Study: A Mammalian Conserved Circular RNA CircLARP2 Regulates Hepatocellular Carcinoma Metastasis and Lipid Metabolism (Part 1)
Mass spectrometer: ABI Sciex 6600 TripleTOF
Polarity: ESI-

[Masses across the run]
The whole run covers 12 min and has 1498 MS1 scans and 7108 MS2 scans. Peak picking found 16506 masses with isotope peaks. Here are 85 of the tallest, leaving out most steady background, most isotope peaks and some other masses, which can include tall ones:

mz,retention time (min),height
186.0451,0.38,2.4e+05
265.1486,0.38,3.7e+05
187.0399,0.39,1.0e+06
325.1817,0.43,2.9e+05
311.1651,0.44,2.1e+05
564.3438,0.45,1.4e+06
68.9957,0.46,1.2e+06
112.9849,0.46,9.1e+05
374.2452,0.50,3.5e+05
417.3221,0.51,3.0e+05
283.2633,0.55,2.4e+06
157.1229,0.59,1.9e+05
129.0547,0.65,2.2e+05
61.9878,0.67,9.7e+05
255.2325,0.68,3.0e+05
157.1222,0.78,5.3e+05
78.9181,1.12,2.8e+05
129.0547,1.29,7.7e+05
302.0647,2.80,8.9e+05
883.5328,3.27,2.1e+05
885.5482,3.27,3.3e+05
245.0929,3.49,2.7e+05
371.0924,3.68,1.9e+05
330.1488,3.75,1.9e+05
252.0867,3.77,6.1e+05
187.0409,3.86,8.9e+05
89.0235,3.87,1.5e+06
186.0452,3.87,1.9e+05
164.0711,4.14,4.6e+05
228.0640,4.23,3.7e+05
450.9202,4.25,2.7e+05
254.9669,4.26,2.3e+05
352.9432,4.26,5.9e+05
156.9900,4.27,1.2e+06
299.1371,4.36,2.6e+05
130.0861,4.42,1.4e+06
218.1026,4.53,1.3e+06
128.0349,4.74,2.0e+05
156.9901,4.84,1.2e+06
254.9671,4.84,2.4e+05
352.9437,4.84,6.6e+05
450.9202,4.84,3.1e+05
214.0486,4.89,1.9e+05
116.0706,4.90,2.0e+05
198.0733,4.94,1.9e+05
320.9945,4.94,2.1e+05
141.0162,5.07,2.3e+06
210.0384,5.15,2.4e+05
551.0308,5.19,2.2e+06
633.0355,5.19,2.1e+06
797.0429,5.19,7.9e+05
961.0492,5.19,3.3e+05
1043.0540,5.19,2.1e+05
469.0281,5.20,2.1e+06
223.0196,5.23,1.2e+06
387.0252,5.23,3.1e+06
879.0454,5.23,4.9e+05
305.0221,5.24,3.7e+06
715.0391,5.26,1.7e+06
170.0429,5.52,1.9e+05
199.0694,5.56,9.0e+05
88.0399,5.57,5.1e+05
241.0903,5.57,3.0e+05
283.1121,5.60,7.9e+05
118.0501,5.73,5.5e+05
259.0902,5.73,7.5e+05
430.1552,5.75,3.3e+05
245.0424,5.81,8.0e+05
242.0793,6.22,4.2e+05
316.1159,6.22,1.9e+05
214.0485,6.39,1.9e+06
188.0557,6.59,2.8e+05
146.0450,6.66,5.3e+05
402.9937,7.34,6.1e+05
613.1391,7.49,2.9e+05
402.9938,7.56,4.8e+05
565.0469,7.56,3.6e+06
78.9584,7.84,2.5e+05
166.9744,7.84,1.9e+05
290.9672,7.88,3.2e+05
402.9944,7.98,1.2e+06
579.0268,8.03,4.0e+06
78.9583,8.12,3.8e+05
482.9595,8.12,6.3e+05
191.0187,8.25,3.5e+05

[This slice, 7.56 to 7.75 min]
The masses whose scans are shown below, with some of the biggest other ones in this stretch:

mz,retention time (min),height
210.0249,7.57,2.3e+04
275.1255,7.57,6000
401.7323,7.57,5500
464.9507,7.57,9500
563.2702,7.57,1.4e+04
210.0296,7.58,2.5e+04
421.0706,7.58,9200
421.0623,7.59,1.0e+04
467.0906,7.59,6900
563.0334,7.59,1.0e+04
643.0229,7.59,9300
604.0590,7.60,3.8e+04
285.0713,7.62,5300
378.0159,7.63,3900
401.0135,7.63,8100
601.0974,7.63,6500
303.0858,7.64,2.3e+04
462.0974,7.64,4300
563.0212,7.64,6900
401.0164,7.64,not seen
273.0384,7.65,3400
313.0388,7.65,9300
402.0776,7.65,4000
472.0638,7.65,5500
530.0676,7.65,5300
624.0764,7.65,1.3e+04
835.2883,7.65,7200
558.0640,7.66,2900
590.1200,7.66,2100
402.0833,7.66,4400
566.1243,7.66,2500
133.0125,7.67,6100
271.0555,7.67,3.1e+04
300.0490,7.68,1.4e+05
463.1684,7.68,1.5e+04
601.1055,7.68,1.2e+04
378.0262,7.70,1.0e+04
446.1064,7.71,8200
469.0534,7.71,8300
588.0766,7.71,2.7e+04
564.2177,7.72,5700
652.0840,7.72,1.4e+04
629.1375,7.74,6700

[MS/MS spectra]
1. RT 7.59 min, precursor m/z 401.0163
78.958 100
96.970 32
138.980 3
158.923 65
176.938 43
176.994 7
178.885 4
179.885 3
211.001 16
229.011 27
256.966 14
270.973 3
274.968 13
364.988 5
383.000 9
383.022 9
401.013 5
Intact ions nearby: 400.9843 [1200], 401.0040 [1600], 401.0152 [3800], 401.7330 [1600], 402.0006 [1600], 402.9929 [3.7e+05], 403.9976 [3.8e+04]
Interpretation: Tentatively TDP, Cc1cn(C2CC(O)C(COP(=O)(O)OP(=O)(O)O)O2)c(=O)[nH]c1=O or a related isomer (C10H16N2O11P2, [M-H]-). Estimated probability 0.57.
Candidates for C10H16N2O11P2 [M-H]-, with the chance of each: TDP, Cc1cn(C2CC(O)C(COP(=O)(O)OP(=O)(O)O)O2)c(=O)[nH]c1=O, p=9% | Thymidine-3',5'-diphosphate, Cc1cn(C2CC(OP(=O)(O)O)C(COP(=O)(O)O)O2)c(=O)[nH]c1=O, p=8% | not listed, p=83%
Assigned peaks: 78.958 O3P- | 96.970 H2O4P- | 401.013 C10H15N2O11P2- precursor

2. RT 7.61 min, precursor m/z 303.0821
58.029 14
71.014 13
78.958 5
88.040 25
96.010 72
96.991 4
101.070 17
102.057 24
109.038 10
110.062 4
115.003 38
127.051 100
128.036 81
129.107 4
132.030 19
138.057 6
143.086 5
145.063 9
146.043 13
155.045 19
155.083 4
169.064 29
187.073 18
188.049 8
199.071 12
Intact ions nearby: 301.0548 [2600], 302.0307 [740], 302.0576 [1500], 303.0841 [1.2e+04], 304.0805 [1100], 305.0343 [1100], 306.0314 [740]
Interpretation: Likely spaglumic acid, CC(=O)NC(CC(=O)O)C(=O)NC(CCC(=O)O)C(=O)O or a close isomer (C11H16N2O8, [M-H]-). Estimated probability 0.83. Class: Carboxylic acids and derivatives. This scan alone may not settle the call.
Assigned peaks: 58.029 C2H4NO- | 71.014 C3H3O2- | 88.040 C3H6NO2- | 96.010 C4H2NO2- | 102.057 C4H8NO2- | 115.003 C4H3O4- | 127.051 C5H7N2O2- | 128.036 C5H6NO3- | 132.030 C4H6NO4- | 138.057 C7H8NO2- | 145.063 C5H9N2O3- | 155.045 C6H7N2O3- | 187.073 C7H11N2O4- | 199.071 C8H11N2O4-

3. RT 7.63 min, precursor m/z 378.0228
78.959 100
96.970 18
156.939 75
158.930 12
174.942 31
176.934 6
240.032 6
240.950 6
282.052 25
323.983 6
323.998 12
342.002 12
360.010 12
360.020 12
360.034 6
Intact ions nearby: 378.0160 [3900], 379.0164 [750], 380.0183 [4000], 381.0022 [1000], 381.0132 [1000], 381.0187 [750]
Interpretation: Likely inorganic or metal-containing ion. Estimated probability 0.80.

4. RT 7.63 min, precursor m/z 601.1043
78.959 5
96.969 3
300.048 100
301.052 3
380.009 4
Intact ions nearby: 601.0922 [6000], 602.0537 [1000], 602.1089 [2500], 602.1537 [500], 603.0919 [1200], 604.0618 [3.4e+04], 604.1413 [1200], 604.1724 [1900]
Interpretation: The ion is C16H31N2O18P2-. Estimated probability 0.98.
Assigned peaks: 78.959 O3P- | 300.048 C8H15NO9P-

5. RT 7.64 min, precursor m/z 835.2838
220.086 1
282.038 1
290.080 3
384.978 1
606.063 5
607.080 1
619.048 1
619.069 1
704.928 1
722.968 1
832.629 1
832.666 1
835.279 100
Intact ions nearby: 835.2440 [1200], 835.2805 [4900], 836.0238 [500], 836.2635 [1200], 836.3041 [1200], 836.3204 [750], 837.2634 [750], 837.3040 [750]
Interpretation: Likely formula C31H52N2O24 ([M-H]-, ion C31H51N2O24-). This scan alone may not settle the call. Estimated probability 0.73.
Candidates for C31H52N2O24 [M-H]-, with the chance of each: beta-GalpNAc-(1->4)-[alpha-Neup5Ac-(2->3)]-Galp-(1->4)-Glcp, CC(=O)NC1C(OC2C(CO)OC(OC3C(CO)OC(O)C(O)C3O)C(O)C2OC2(C(=O)O)CC(O)C(NC(C)=O)C(C(O)C(O)CO)O2)OC(CO)C(O)C1O, p=4% | alpha-Neup5Ac-(2->3)-Galp-(1->4)-GlcpNAc-(1->2)-Manp, CC(=O)NC1C(OC2C(O)OC(CO)C(O)C2O)OC(CO)C(OC2OC(CO)C(O)C(OC3(C(=O)O)CC(O)C(NC(C)=O)C(C(O)C(O)CO)O3)C2O)C1O, p=3% | CC(=O)NC1C(O)CC(OC2C(OC3C(O)C(CO)OC(OC4C(O)C(O)OC(CO)C4O)C3NC(C)=O)OC(CO)C(O)C2O)(C(=O)O)OC1C(O)C(O)CO, p=3% | CC(=O)NC1C(OC2CC(OC3C(OC4C(CO)OC(O)C(O)C4O)OC(CO)C(O)C3O)(C(=O)O)OC(C(O)C(O)CO)C2NC(C)=O)OC(CO)C(O)C1O, p=3% | not listed, p=87%
Assigned peaks: 290.080 C18H12NO3- | 619.069 C18H23N2O22- | 835.279 C31H51N2O24- precursor

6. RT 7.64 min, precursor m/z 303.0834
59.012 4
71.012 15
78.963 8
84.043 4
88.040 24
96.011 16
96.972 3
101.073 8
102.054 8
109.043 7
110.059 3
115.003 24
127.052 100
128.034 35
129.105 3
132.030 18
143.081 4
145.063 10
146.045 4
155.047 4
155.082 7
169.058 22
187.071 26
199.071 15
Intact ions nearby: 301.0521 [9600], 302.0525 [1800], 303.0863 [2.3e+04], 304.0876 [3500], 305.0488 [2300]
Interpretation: Likely spaglumic acid, CC(=O)NC(CC(=O)O)C(=O)NC(CCC(=O)O)C(=O)O or a close isomer (C11H16N2O8, [M-H]-). Estimated probability 0.83. Class: Carboxylic acids and derivatives. This scan alone may not settle the call.
Assigned peaks: 88.040 C3H6NO2- | 101.073 C4H9N2O- | 115.003 C4H3O4- | 127.052 C5H7N2O2- | 128.034 C5H6NO3- | 132.030 C4H6NO4- | 143.081 C6H11N2O2- | 145.063 C5H9N2O3- | 146.045 C5H8NO4- | 155.047 C6H7N2O3- | 155.082 C7H11N2O2- | 187.071 C7H11N2O4- | 199.071 C8H11N2O4-

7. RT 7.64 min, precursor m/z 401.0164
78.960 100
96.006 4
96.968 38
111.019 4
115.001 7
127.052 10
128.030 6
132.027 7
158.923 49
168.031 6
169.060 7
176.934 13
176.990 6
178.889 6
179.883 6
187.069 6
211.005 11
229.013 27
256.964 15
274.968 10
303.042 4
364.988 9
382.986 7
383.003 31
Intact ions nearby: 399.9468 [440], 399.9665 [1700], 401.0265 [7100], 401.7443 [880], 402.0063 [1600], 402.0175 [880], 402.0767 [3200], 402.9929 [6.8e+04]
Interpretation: Tentatively TDP, Cc1cn(C2CC(O)C(COP(=O)(O)OP(=O)(O)O)O2)c(=O)[nH]c1=O or a related isomer (C10H16N2O11P2, [M-H]-). This scan alone may not settle the call. Estimated probability 0.53.
Candidates for C10H16N2O11P2 [M-H]-, with the chance of each: TDP, Cc1cn(C2CC(O)C(COP(=O)(O)OP(=O)(O)O)O2)c(=O)[nH]c1=O, p=8% | Thymidine-3',5'-diphosphate, Cc1cn(C2CC(OP(=O)(O)O)C(COP(=O)(O)O)O2)c(=O)[nH]c1=O, p=7% | not listed, p=85%
Assigned peaks: 78.960 O3P- | 111.019 C4H3N2O2- | 168.031 C7H6NO4- | 211.005 C4H9N2O4P2- | 256.964 C5H7O8P2- | 383.003 C10H13N2O10P2- (H2O lost)

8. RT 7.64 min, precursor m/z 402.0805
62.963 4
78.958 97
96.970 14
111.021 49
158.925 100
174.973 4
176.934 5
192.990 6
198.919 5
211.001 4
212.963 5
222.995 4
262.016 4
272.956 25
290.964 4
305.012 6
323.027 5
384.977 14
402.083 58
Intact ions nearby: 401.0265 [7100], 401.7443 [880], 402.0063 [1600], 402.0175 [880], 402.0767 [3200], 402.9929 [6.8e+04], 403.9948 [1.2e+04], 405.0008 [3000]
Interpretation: Likely inorganic or metal-containing ion. Estimated probability 0.80. The spectrum may be mixed.

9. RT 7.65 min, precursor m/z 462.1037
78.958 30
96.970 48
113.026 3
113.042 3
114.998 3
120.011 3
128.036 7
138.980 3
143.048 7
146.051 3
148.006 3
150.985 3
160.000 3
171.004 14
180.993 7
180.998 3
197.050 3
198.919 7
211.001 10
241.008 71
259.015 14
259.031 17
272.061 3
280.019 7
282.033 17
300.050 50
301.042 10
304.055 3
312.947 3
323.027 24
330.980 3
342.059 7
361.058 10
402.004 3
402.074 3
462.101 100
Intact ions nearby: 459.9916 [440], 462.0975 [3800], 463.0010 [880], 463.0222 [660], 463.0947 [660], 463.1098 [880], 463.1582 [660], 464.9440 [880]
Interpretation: Likely formula C14H26NO14P ([M-H]-, ion C14H25NO14P-). This scan alone may not settle the call. Estimated probability 0.72.
Candidates for C14H26NO14P [M-H]-, with the chance of each: 6-(N-acetyl-glucosaminyl-1-phosphono)-mannose, CC(=O)NC1C(OP(=O)(O)OCC2OC(O)C(O)C(O)C2O)OC(CO)C(O)C1O, p=14% | beta-Galp6P-(1->4)-GlcpNAc, CC(=O)NC1C(O)OC(CO)C(OC2OC(COP(=O)(O)O)C(O)C(O)C2O)C1O, p=5% | CC(=O)NC1C(OC2C(O)C(O)C(O)C(OP(=O)(O)O)C2O)OC(CO)C(O)C1O, p=3% | CC(=O)NC1C(O)OC(CO)C(OC2OC(CO)C(OP(=O)(O)O)C(O)C2O)C1O, p=3% | not listed, p=75%
Assigned peaks: 78.958 O3P- | 96.970 H2O4P- | 113.026 C5H5O3- | 128.036 C5H6NO3- | 138.980 C2H4O5P- | 143.048 C3H12O4P- | 160.000 CH7NO6P- | 180.998 C4H5O8- | 211.001 C5H8O7P- | 259.031 C6H11O11- | 272.061 C7H14NO10- | 300.050 C8H15NO9P- | 342.059 C10H17NO10P- | 462.101 C14H25NO14P- precursor

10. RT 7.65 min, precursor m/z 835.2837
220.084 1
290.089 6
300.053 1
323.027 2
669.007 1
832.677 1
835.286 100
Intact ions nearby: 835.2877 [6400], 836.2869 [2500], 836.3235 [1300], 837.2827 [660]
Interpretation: Tentative composition C31H51N2O24-. Estimated probability 0.63.
Candidates for C31H52N2O24 [M-H]-, with the chance of each: alpha-Neup5Ac-(2->3)-Galp-(1->4)-GlcpNAc-(1->2)-Manp, CC(=O)NC1C(OC2C(O)OC(CO)C(O)C2O)OC(CO)C(OC2OC(CO)C(O)C(OC3(C(=O)O)CC(O)C(NC(C)=O)C(C(O)C(O)CO)O3)C2O)C1O, p=14% | beta-GalpNAc-(1->4)-[alpha-Neup5Ac-(2->3)]-Galp-(1->4)-Glcp, CC(=O)NC1C(OC2C(CO)OC(OC3C(CO)OC(O)C(O)C3O)C(O)C2OC2(C(=O)O)CC(O)C(NC(C)=O)C(C(O)C(O)CO)O2)OC(CO)C(O)C1O, p=7% | Glycan Sialylated tetraose type 1, CC(=O)NC1C(O)CC(OC2C(O)C(CO)OC(OC3C(O)C(CO)OC(OC4C(O)C(O)OC(CO)C4O)C3NC(C)=O)C2O)(C(=O)O)OC1C(O)C(O)CO, p=4% | CC(=O)NC1C(OC2C(O)C(CO)OC(OC3C(CO)OC(O)C(O)C3O)C2O)OC(COC2(C(=O)O)CC(O)C(NC(C)=O)C(C(O)C(O)CO)O2)C(O)C1O, p=3% | not listed, p=72%
Assigned peaks: 220.084 C8H14NO6- | 290.089 C11H16NO8- | 300.053 C15H10NO6- | 323.027 C10H11O12- | 835.286 C31H51N2O24- precursor

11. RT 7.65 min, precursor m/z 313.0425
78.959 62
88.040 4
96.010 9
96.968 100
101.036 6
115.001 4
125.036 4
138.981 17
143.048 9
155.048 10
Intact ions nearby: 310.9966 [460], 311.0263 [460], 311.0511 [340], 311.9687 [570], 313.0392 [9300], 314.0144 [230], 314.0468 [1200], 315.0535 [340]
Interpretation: Tentative composition C8H14N2O9P-. This scan alone may not settle the call. Much of the strong signal is not assigned to this ion.

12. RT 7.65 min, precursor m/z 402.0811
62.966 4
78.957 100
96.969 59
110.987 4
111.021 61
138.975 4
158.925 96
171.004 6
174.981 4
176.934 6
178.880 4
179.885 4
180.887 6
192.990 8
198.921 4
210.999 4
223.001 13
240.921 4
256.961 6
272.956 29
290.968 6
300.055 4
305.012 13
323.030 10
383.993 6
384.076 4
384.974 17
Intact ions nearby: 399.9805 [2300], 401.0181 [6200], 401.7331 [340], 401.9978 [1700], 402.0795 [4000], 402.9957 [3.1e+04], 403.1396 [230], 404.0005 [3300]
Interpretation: Likely inorganic or metal-containing ion. Estimated probability 0.80.

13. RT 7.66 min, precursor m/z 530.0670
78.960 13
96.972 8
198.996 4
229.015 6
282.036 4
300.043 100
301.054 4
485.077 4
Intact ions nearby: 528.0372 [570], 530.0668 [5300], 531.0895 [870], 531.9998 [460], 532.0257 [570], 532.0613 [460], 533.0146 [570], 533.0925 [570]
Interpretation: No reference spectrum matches. Formula candidates: C13H26NO17P2-, score 0.34.

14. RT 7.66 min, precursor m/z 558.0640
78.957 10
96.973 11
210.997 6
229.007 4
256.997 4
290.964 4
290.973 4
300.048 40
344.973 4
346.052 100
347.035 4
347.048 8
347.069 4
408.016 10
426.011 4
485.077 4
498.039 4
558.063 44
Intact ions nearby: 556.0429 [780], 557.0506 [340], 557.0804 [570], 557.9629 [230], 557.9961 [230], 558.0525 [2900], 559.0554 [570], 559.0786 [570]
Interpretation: Tentative composition C15H22N5O14P2-. Estimated probability 0.68.

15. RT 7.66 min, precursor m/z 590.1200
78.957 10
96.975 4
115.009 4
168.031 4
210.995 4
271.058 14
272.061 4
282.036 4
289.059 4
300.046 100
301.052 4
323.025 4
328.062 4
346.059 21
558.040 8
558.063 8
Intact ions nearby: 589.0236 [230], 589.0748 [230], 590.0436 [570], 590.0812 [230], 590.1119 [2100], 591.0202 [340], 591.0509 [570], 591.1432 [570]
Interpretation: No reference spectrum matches. Formula candidates: C23H28NO15S-, score 0.25.

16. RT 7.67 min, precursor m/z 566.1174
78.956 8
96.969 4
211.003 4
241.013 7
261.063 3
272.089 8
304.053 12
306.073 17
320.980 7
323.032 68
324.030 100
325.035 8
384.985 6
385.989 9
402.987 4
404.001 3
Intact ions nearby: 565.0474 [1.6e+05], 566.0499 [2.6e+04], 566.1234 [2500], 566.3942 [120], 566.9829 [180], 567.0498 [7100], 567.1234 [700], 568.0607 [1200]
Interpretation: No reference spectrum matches. Formula candidates: C16H30N3O15P2-, score 0.21.

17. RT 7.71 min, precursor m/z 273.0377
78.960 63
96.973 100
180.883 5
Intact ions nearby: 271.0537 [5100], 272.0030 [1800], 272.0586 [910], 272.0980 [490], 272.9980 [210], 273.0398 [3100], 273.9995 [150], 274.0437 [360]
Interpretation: Likely formula C7H15O9P ([M-H]-, ion C7H14O9P-). Much of the strong signal is not assigned to this ion.

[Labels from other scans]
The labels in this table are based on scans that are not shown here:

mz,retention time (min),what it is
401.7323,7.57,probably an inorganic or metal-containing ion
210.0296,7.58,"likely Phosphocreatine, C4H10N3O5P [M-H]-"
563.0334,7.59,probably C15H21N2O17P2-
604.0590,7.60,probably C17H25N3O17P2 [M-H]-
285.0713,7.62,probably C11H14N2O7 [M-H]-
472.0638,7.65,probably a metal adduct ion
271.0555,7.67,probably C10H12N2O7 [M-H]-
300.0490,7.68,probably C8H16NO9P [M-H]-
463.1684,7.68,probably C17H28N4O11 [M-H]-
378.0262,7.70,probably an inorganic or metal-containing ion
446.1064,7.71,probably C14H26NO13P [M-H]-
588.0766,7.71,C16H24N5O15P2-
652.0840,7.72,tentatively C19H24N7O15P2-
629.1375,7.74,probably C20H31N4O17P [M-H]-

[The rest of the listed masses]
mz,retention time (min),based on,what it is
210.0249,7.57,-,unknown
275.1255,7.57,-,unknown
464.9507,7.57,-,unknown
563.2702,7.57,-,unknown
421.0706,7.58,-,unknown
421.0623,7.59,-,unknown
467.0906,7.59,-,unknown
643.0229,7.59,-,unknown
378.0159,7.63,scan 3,probably an inorganic or metal-containing ion
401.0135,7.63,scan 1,"tentatively TDP or an isomer, C10H16N2O11P2 [M-H]-"
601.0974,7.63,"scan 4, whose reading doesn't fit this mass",unknown
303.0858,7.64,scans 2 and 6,"likely spaglumic acid or an isomer, C11H16N2O8 [M-H]-"
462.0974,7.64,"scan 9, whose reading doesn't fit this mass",unknown
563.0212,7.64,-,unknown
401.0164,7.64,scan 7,"tentatively TDP or an isomer, C10H16N2O11P2 [M-H]- (not in the survey scan, so doubtful)"
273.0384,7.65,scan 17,probably C7H15O9P [M-H]- (the spectrum may be mixed)
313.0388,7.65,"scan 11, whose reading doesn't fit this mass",unknown
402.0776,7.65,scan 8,probably an inorganic or metal-containing ion
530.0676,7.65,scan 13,unknown
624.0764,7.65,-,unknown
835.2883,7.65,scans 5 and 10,probably C31H52N2O24 [M-H]-
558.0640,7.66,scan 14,tentatively C15H22N5O14P2-
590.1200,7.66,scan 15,unknown
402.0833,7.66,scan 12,probably an inorganic or metal-containing ion
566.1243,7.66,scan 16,unknown
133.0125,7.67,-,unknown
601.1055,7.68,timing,probably [2M-H]- of the molecule that gives 300.0490 (C8H16NO9P)
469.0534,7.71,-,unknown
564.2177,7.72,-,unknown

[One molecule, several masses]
- At 7.68 min, 2 masses probably come from one molecule, C8H16NO9P: 300.0490 [M-H]- and 601.1055 [2M-H]-.